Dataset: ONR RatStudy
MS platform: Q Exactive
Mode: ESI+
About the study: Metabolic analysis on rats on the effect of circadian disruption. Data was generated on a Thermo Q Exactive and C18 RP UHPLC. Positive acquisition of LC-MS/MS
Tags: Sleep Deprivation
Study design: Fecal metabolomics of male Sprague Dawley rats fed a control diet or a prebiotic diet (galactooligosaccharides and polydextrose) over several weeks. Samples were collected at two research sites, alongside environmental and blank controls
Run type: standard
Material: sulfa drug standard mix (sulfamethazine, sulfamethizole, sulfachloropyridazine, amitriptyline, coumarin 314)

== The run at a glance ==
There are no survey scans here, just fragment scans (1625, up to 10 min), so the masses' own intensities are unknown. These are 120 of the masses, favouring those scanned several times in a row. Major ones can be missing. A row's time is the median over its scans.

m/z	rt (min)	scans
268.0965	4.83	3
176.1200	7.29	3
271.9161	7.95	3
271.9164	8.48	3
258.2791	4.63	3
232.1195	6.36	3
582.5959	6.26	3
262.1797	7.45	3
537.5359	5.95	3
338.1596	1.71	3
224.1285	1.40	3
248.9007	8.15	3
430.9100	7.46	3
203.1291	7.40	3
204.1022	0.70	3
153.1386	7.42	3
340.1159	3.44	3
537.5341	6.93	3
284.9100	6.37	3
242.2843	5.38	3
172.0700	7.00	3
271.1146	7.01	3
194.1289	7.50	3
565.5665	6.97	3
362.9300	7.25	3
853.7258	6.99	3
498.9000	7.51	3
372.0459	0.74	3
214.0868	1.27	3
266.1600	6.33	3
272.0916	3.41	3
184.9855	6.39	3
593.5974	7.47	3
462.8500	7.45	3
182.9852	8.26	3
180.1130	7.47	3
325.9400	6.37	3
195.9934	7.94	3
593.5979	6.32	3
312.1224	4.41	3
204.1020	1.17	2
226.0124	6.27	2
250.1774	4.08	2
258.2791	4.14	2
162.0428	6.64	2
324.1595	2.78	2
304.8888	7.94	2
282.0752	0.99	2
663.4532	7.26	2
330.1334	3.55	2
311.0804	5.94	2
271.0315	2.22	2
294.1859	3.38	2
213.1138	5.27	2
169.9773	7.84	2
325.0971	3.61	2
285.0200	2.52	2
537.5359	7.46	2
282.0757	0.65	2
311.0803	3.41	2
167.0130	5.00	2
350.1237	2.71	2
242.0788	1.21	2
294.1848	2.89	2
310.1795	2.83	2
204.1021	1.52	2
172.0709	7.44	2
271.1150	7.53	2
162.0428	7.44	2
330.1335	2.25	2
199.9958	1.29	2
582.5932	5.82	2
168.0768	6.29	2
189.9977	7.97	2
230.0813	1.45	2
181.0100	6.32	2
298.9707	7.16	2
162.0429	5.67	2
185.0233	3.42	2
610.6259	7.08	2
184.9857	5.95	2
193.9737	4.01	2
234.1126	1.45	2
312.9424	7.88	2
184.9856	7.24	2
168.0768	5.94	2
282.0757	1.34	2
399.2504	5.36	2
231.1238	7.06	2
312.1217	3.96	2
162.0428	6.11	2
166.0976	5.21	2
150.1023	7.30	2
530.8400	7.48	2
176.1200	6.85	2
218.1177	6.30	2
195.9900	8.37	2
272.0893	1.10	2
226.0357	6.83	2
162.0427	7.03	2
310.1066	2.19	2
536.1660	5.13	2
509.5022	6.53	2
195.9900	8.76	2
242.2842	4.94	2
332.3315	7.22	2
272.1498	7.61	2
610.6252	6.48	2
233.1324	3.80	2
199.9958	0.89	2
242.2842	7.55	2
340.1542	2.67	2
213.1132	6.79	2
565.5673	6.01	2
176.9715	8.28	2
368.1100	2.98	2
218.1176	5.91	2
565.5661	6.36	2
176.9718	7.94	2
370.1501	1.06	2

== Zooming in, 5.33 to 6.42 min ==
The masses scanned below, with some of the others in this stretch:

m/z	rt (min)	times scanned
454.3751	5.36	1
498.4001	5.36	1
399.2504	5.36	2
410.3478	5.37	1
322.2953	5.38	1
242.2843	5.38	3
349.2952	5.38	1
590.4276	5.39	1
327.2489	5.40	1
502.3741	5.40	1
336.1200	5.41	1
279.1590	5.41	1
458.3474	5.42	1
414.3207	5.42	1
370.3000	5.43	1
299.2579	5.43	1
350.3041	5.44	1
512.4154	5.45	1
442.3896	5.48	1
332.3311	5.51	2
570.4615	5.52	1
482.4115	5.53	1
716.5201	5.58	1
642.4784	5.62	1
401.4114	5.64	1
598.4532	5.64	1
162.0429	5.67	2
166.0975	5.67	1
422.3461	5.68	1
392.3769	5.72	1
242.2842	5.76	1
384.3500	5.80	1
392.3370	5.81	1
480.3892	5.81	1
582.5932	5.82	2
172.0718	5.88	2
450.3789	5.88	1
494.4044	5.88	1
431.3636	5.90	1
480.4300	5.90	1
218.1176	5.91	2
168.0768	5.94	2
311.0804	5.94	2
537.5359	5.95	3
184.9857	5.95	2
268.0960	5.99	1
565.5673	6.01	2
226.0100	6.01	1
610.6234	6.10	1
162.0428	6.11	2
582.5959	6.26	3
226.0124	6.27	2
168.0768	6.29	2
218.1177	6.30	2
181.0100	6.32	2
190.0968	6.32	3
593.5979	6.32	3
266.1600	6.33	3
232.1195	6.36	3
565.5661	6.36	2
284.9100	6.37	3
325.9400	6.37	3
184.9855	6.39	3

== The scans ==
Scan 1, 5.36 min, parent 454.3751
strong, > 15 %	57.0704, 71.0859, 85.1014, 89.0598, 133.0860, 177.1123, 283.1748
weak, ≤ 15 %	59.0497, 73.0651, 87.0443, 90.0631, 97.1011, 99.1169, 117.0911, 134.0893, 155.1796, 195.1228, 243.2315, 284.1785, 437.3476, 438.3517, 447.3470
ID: [M+NH4]+ of C23H48O7; a weak lead is CCCCCCCCCCCOCCOCCOCCOCCOCCOCCO or something close to it. Class: Organooxygen compounds.
Annotated peaks: 57.0704 C4H9+; 59.0497 C3H7O+; 71.0859 C5H11+; 85.1014 C6H13+; 89.0598 C4H9O2+; 117.0911 C6H13O2+; 133.0860 C6H13O3+; 177.1123 C8H17O4+; 283.1748 C12H27O7+; 437.3476 C23H49O7+ loss of NH3

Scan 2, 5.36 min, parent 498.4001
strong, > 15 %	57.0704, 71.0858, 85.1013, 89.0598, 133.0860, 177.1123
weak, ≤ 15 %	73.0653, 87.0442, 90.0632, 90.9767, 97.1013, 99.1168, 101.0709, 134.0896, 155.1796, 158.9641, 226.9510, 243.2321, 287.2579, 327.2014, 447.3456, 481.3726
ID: [M+NH4]+ of C25H52O8; a weak lead is CCCCCCCCCCCOCCOCCOCCOCCOCCOCCOCCO or something close to it.
Annotated peaks: 57.0704 C4H9+; 71.0858 C5H11+; 85.1013 C6H13+; 87.0442 C4H7O2+; 89.0598 C4H9O2+; 133.0860 C6H13O3+; 177.1123 C8H17O4+; 327.2014 C14H31O8+; 481.3726 C25H53O8+ loss of NH3

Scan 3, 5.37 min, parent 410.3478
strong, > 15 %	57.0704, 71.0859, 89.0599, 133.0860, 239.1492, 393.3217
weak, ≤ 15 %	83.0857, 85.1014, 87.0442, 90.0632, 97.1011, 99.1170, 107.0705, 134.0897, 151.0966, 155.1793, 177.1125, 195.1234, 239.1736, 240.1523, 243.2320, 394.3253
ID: [M+NH4]+ of C21H44O6; a weak lead is 2-[2-[2-[2-(2-undecoxyethoxy)ethoxy]ethoxy]ethoxy]ethanol, CCCCCCCCCCCOCCOCCOCCOCCOCCO or something close to it. Class: Organooxygen compounds.
Annotated peaks: 57.0704 C4H9+; 71.0859 C5H11+; 85.1014 C6H13+; 151.0966 C6H15O4+; 239.1492 C10H23O6+; 393.3217 C21H45O6+ loss of NH3

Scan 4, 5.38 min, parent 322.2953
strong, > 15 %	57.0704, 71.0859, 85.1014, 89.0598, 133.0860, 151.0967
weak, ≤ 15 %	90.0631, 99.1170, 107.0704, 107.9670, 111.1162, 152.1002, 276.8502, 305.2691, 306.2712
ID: [M+NH4]+ of C17H36O4; probably 2-[2-(2-undecoxyethoxy)ethoxy]ethanol, CCCCCCCCCCCOCCOCCOCCO or a near isomer. Class: Organooxygen compounds.
Annotated peaks: 57.0704 C4H9+; 71.0859 C5H11+; 85.1014 C6H13+; 107.0704 C4H11O3+; 151.0967 C6H15O4+; 305.2691 C17H37O4+ loss of NH3

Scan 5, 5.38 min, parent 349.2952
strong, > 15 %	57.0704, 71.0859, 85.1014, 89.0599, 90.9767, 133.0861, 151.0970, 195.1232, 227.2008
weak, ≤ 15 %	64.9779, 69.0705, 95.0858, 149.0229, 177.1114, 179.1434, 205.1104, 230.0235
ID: [M+H]+ of C19H40O5; a weak lead is 2-[2-[2-(2-undecoxyethoxy)ethoxy]ethoxy]ethanol, CCCCCCCCCCCOCCOCCOCCOCCO or something close to it.
Annotated peaks: 57.0704 C4H9+; 69.0705 C5H9+; 71.0859 C5H11+; 85.1014 C6H13+; 95.0858 C7H11+; 151.0970 C6H15O4+; 179.1434 C12H19O+; 195.1232 C8H19O5+

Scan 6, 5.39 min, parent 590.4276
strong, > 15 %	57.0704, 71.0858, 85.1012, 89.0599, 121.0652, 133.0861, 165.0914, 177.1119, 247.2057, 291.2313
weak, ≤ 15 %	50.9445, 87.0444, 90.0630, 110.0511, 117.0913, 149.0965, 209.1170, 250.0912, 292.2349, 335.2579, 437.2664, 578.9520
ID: [M+NH4]+ of C31H56O9; a weak lead is CCCCCCCCCc1ccc(OCCOCCOCCOCCOCCOCCOCCOCCO)cc1 or something close to it. Class: Phenol ethers.
Annotated peaks: 57.0704 C4H9+; 71.0858 C5H11+; 85.1012 C6H13+; 87.0444 C4H7O2+; 121.0652 C8H9O+; 165.0914 C10H13O2+; 209.1170 C12H17O3+; 247.2057 C17H27O+; 291.2313 C19H31O2+
Chance of each structure for C31H56O9 [M+NH4]+: CCCCCCCCCc1ccc(OCCOCCOCCOCCOCCOCCOCCOCCO)cc1, p=42%; CCCCCCC(C)(C)c1ccc(OCCOCCOCCOCCOCCOCCOCCOCCO)cc1, p=7%; CCC(C)CCC(CC)c1ccc(OCCOCCOCCOCCOCCOCCOCCOCCO)cc1, p=3%; something else, p=48%

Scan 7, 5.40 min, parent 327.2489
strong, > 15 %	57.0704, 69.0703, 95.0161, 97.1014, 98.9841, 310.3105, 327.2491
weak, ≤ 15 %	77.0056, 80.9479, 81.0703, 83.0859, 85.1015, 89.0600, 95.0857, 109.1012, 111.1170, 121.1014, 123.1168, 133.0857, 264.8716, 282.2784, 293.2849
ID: Appears at about the same time as scan 4, and together they fit one molecule, C17H36O4, as [M+NH4]+ there and [M+Na]+ here. That would make the ion C17H36NaO4+.

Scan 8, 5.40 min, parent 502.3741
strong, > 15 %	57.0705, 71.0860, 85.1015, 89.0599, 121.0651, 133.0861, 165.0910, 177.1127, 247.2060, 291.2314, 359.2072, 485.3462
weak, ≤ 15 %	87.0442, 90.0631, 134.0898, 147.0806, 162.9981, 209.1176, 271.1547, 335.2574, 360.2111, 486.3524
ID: C27H52NO7+; most likely C27H48O7 as [M+NH4]+. No structure assigned. Class: Benzene and substituted derivatives.
Annotated peaks: 57.0705 C4H9+; 71.0860 C5H11+; 85.1015 C6H13+; 87.0442 C4H7O2+; 121.0651 C8H9O+; 147.0806 C10H11O+; 165.0910 C10H13O2+; 209.1176 C12H17O3+; 247.2060 C17H27O+; 271.1547 C14H23O5+; 359.2072 C18H31O7+; 485.3462 C27H49O7+ loss of NH3
Chance of each structure for C27H48O7 [M+NH4]+: CCCCCCC(C)(C)c1ccc(OCCOCCOCCOCCOCCOCCO)cc1, p=21%; CCCCCCCCCc1ccc(OCCOCCOCCOCCOCCOCCO)cc1, p=14%; something else, p=65%

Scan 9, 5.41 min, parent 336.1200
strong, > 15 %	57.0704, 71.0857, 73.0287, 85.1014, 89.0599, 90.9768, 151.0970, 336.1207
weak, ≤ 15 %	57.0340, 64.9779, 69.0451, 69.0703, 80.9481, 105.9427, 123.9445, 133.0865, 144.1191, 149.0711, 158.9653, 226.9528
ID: Tentative composition C18H19NNaO4+.
Annotated peaks: 57.0340 C3H5O+; 57.0704 C4H9+; 69.0703 C5H9+; 71.0857 C5H11+; 73.0287 C3H5O2+; 85.1014 C6H13+; 336.1207 C18H19NNaO4+ precursor

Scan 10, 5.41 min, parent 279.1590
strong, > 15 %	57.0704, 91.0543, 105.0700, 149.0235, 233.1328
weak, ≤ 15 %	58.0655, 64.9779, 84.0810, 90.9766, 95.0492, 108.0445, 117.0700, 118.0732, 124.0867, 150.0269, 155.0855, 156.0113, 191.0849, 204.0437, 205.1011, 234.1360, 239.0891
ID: C16H23O4+; most likely C16H22O4 as [M+H]+. No structure assigned.
Annotated peaks: 57.0704 C4H9+; 91.0543 C7H7+; 95.0492 C6H7O+; 105.0700 C8H9+; 117.0700 C9H9+; 149.0235 C8H5O3+; 191.0849 C15H11+
Chance of each structure for C16H22O4 [M+H]+: O=C1CCC2(CC1)OOC1(O2)C2CC3CC(C2)CC1C3, p=9%; Diisobutyl phthalate, CC(C)COC(=O)c1ccccc1C(=O)OCC(C)C, p=5%; Dibutyl phthalate, CCCCOC(=O)c1ccccc1C(=O)OCCCC, p=4%; something else, p=82%

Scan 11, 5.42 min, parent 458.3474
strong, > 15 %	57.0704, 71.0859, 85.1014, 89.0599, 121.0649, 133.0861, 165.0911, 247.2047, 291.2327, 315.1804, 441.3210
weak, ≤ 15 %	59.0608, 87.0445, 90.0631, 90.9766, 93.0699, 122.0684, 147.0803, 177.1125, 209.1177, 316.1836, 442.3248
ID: C25H48NO6+; most likely C25H44O6 as [M+NH4]+. No structure assigned. Class: Benzene and substituted derivatives.
Annotated peaks: 57.0704 C4H9+; 71.0859 C5H11+; 85.1014 C6H13+; 93.0699 C7H9+; 121.0649 C8H9O+; 147.0803 C10H11O+; 165.0911 C10H13O2+; 209.1177 C12H17O3+; 247.2047 C17H27O+; 315.1804 C16H27O6+; 441.3210 C25H45O6+ loss of NH3
Chance of each structure for C25H44O6 [M+NH4]+: CCCCCCC(C)(C)c1ccc(OCCOCCOCCOCCOCCO)cc1, p=28%; CCCCCCCCCc1ccc(OCCOCCOCCOCCOCCO)cc1, p=14%; something else, p=58%

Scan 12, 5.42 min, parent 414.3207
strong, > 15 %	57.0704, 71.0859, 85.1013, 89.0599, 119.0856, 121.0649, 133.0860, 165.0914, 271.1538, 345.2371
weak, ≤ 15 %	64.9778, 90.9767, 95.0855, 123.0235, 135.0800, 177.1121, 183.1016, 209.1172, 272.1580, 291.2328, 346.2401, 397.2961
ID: [M+NH4]+ of C23H40O5; a weak lead is nonoxynol 4, CCCCCCCCCc1ccc(OCCOCCOCCOCCO)cc1 or something close to it.
Annotated peaks: 57.0704 C4H9+; 71.0859 C5H11+; 85.1013 C6H13+; 119.0856 C9H11+; 121.0649 C8H9O+; 165.0914 C10H13O2+; 209.1172 C12H17O3+; 271.1538 C14H23O5+; 397.2961 C23H41O5+ loss of NH3

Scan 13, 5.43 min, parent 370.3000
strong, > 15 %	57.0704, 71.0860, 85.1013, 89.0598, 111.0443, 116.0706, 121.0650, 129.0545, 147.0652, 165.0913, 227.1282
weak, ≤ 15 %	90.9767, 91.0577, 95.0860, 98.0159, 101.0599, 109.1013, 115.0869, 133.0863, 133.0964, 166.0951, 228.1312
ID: Tentative composition C21H40NO4+. This scan alone may not settle the call.
Annotated peaks: 57.0704 C4H9+; 71.0860 C5H11+; 85.1013 C6H13+; 95.0860 C7H11+; 101.0599 C5H9O2+; 109.1013 C8H13+; 111.0443 C6H7O2+; 121.0650 C8H9O+; 129.0545 C6H9O3+; 147.0652 C6H11O4+; 165.0913 C10H13O2+; 227.1282 C12H19O4+

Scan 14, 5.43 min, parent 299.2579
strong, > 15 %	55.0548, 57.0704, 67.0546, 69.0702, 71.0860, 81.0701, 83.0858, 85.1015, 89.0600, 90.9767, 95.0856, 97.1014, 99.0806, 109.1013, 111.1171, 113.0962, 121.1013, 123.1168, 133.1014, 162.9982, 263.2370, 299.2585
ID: Composition C18H35O3+; not identified further.
Annotated peaks: 55.0548 C4H7+; 57.0704 C4H9+; 67.0546 C5H7+; 69.0702 C5H9+; 71.0860 C5H11+; 81.0701 C6H9+; 83.0858 C6H11+; 85.1015 C6H13+; 95.0856 C7H11+; 97.1014 C7H13+; 99.0806 C6H11O+; 109.1013 C8H13+; 111.1171 C8H15+; 113.0962 C7H13O+; 121.1013 C9H13+; 123.1168 C9H15+; 133.1014 C10H13+; 263.2370 C18H31O+ loss of 2 H2O; 299.2585 C18H35O3+ precursor

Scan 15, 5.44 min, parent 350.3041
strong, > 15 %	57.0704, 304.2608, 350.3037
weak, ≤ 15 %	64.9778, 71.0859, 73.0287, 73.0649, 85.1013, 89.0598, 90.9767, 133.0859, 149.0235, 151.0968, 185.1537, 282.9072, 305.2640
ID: C20H41NNaO2+; most likely C20H41NO2 as [M+Na]+. No structure assigned. This ion alone may not settle the call.
Annotated peaks: 57.0704 C4H9+; 71.0859 C5H11+; 73.0287 C3H5O2+; 73.0649 C4H9O+; 85.1013 C6H13+; 185.1537 C11H21O2+; 304.2608 C18H35NNaO+ loss of C2H6O; 350.3037 C20H41NNaO2+ precursor

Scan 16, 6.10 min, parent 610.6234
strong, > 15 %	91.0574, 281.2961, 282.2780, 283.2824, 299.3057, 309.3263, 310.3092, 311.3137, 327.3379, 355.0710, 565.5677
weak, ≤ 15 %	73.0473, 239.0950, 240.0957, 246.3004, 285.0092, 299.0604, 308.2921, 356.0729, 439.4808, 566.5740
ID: Tentative composition C38H80N3O2+. This ion alone may not settle the call.
Annotated peaks: 281.2961 C18H37N2+; 282.2780 C18H36NO+; 299.3057 C18H39N2O+; 308.2921 C20H38NO+; 309.3263 C20H41N2+; 310.3092 C20H40NO+; 327.3379 C20H43N2O+; 565.5677 C36H73N2O2+ loss of C2H7N

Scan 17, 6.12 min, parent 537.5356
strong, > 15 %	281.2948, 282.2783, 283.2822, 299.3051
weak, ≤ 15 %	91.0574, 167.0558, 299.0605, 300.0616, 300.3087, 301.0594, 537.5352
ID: [M+H]+ of C34H68N2O2; probably N-[2-(hexadecanoylamino)ethyl]hexadecanamide, CCCCCCCCCCCCCCCC(=O)NCCNC(=O)CCCCCCCCCCCCCCC or a near isomer. Class: Fatty Acyls.
Annotated peaks: 281.2948 C18H37N2+; 282.2783 C18H36NO+; 299.3051 C18H39N2O+; 537.5352 C34H69N2O2+ precursor

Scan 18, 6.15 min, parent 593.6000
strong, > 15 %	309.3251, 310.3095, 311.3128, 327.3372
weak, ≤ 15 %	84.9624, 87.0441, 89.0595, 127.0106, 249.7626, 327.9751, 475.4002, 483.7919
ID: [M+H]+ of C38H76N2O2; probably CCCCCCCCCCCCCCCCCC(=O)NCCNC(=O)CCCCCCCCCCCCCCCCC or a near isomer. Class: Fatty Acyls.
Annotated peaks: 87.0441 C4H7O2+; 309.3251 C20H41N2+; 310.3095 C20H40NO+; 327.3372 C20H43N2O+

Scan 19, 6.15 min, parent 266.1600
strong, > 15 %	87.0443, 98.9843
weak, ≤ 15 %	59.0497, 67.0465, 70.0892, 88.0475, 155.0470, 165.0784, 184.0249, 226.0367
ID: C11H24NO6+; most likely C11H20O6 as [M+NH4]+. No structure assigned.
Annotated peaks: 59.0497 C3H7O+; 87.0443 C4H7O2+

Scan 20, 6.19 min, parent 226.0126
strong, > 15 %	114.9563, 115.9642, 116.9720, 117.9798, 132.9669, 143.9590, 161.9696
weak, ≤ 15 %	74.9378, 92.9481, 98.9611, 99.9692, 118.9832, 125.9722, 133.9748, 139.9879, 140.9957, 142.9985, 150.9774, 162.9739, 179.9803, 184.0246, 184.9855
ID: Likely inorganic or metal-containing ion.

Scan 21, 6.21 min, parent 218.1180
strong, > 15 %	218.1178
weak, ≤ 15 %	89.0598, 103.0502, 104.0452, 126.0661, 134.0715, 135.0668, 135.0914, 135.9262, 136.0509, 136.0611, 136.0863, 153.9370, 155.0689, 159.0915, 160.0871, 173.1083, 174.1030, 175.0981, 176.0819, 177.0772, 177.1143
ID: Tentative composition C13H16NO2+. This scan alone may not settle the call.

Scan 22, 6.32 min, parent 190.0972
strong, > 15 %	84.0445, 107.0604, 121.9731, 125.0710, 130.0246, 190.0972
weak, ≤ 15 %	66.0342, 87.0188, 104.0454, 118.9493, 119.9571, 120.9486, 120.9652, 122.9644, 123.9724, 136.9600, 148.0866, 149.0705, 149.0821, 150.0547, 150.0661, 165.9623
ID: C10H12N3O+; most likely C10H11N3O as [M+H]+. No structure assigned.
Annotated peaks: 66.0342 C4H4N+; 84.0445 C4H6NO+; 107.0604 C6H7N2+ loss of C4H5NO; 125.0710 C6H9N2O+ loss of C4H3N; 148.0866 C8H10N3+ loss of C2H2O; 149.0705 C8H9N2O+ loss of C2H3N; 150.0661 C7H8N3O+ loss of C3H4; 190.0972 C10H12N3O+ precursor
Chance of each structure for C10H11N3O [M+H]+: Cc1cc(C)n2c(=O)cc(C)nc2n1 (in silico), p=19%; 2,6,9-trimethylpyrimido[1,6-a]pyrimidin-4-one, Cc1cc(=O)n2c(C)ncc(C)c2n1, p=4%; something else, p=77%

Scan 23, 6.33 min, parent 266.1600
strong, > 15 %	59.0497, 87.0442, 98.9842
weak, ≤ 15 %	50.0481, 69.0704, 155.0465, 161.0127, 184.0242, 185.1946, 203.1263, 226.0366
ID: C11H24NO6+; most likely C11H20O6 as [M+NH4]+. No structure assigned.
Annotated peaks: 59.0497 C3H7O+; 87.0442 C4H7O2+

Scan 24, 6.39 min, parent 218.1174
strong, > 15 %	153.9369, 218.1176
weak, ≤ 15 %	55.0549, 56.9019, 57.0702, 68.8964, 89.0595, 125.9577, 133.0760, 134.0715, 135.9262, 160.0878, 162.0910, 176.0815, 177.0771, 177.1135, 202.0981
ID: Tentative composition C13H16NO2+.
Annotated peaks: 55.0549 C4H7+; 57.0702 C4H9+; 162.0910 C10H12NO+ loss of C3H4O; 218.1176 C13H16NO2+ precursor

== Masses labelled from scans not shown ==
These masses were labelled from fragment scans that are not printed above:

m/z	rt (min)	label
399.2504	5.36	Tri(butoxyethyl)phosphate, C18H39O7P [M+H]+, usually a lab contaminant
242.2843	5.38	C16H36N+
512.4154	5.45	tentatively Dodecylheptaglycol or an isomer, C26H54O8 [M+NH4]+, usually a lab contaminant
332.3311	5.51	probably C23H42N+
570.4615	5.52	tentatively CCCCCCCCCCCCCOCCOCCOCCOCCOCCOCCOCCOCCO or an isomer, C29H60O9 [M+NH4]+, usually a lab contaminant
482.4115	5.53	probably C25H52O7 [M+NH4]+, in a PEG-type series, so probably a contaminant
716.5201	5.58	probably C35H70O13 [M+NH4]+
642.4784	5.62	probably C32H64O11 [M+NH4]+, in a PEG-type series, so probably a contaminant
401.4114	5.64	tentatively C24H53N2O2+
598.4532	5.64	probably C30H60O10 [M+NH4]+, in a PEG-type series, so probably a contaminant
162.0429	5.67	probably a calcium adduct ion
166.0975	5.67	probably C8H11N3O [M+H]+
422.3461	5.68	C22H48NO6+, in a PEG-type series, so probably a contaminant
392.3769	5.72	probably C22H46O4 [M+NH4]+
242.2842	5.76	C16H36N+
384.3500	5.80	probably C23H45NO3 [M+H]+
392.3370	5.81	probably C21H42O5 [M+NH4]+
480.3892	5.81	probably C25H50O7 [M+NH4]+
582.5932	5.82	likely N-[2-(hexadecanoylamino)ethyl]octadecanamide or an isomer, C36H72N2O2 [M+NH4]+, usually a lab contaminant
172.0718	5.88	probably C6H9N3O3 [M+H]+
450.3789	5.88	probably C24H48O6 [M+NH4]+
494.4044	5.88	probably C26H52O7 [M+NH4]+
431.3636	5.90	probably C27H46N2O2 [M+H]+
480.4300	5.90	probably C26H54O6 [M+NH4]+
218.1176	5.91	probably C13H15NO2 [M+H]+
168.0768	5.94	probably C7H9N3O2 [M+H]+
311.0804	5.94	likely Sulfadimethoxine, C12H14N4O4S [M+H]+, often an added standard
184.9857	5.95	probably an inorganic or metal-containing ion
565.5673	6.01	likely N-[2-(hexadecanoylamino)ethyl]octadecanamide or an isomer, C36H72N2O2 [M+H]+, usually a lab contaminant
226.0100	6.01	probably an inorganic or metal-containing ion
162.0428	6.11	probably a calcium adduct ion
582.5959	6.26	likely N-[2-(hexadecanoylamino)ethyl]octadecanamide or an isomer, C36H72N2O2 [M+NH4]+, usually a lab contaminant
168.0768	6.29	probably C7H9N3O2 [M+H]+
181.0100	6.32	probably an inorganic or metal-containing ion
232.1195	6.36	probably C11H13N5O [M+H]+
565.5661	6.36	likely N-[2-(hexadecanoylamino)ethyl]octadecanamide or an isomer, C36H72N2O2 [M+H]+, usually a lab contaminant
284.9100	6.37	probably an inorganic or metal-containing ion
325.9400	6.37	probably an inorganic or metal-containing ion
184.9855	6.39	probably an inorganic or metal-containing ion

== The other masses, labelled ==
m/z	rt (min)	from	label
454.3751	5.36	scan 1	tentatively CCCCCCCCCCCOCCOCCOCCOCCOCCOCCO or an isomer, C23H48O7 [M+NH4]+, usually a lab contaminant
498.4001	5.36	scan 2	tentatively CCCCCCCCCCCOCCOCCOCCOCCOCCOCCOCCO or an isomer, C25H52O8 [M+NH4]+, usually a lab contaminant
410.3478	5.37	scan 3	tentatively 2-[2-[2-[2-(2-undecoxyethoxy)ethoxy]ethoxy]ethoxy]ethanol or an isomer, C21H44O6 [M+NH4]+, usually a lab contaminant
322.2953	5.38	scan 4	likely 2-[2-(2-undecoxyethoxy)ethoxy]ethanol or an isomer, C17H36O4 [M+NH4]+, usually a lab contaminant
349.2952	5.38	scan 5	tentatively 2-[2-[2-(2-undecoxyethoxy)ethoxy]ethoxy]ethanol or an isomer, C19H40O5 [M+H]+, usually a lab contaminant
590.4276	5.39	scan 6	tentatively CCCCCCCCCc1ccc(OCCOCCOCCOCCOCCOCCOCCOCCO)cc1 or an isomer, C31H56O9 [M+NH4]+, usually a lab contaminant
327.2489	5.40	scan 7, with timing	probably [M+Na]+ of the molecule that gives 322.2953 (likely 2-[2-(2-undecoxyethoxy)ethoxy]ethanol or an isomer), usually a lab contaminant
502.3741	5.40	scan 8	probably C27H48O7 [M+NH4]+, in a PEG-type series, so probably a contaminant
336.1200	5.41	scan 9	tentatively C18H19NNaO4+
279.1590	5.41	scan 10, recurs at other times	probably C16H22O4 [M+H]+ (perhaps background, or a peak's tail)
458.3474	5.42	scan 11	probably C25H44O6 [M+NH4]+, in a PEG-type series, so probably a contaminant
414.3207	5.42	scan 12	tentatively nonoxynol 4 or an isomer, C23H40O5 [M+NH4]+, usually a lab contaminant
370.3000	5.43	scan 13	tentatively C21H40NO4+
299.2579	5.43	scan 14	C18H35O3+
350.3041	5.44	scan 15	probably C20H41NO2 [M+Na]+
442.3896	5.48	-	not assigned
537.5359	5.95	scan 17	likely N-[2-(hexadecanoylamino)ethyl]hexadecanamide or an isomer, C34H68N2O2 [M+H]+, usually a lab contaminant
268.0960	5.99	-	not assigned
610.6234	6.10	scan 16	tentatively C38H80N3O2+
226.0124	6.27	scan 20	probably an inorganic or metal-containing ion
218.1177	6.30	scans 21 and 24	tentatively C13H16NO2+
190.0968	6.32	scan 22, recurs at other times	probably C10H11N3O [M+H]+ (perhaps background, or a peak's tail)
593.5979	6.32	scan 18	likely CCCCCCCCCCCCCCCCCC(=O)NCCNC(=O)CCCCCCCCCCCCCCCCC or an isomer, C38H76N2O2 [M+H]+, usually a lab contaminant
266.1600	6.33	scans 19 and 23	probably C11H20O6 [M+NH4]+

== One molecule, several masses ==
- At 5.38 min, 2 masses probably come from one molecule, likely 2-[2-(2-undecoxyethoxy)ethoxy]ethanol or an isomer (C17H36O4), usually a lab contaminant: 322.2953 [M+NH4]+ and 327.2489 [M+Na]+.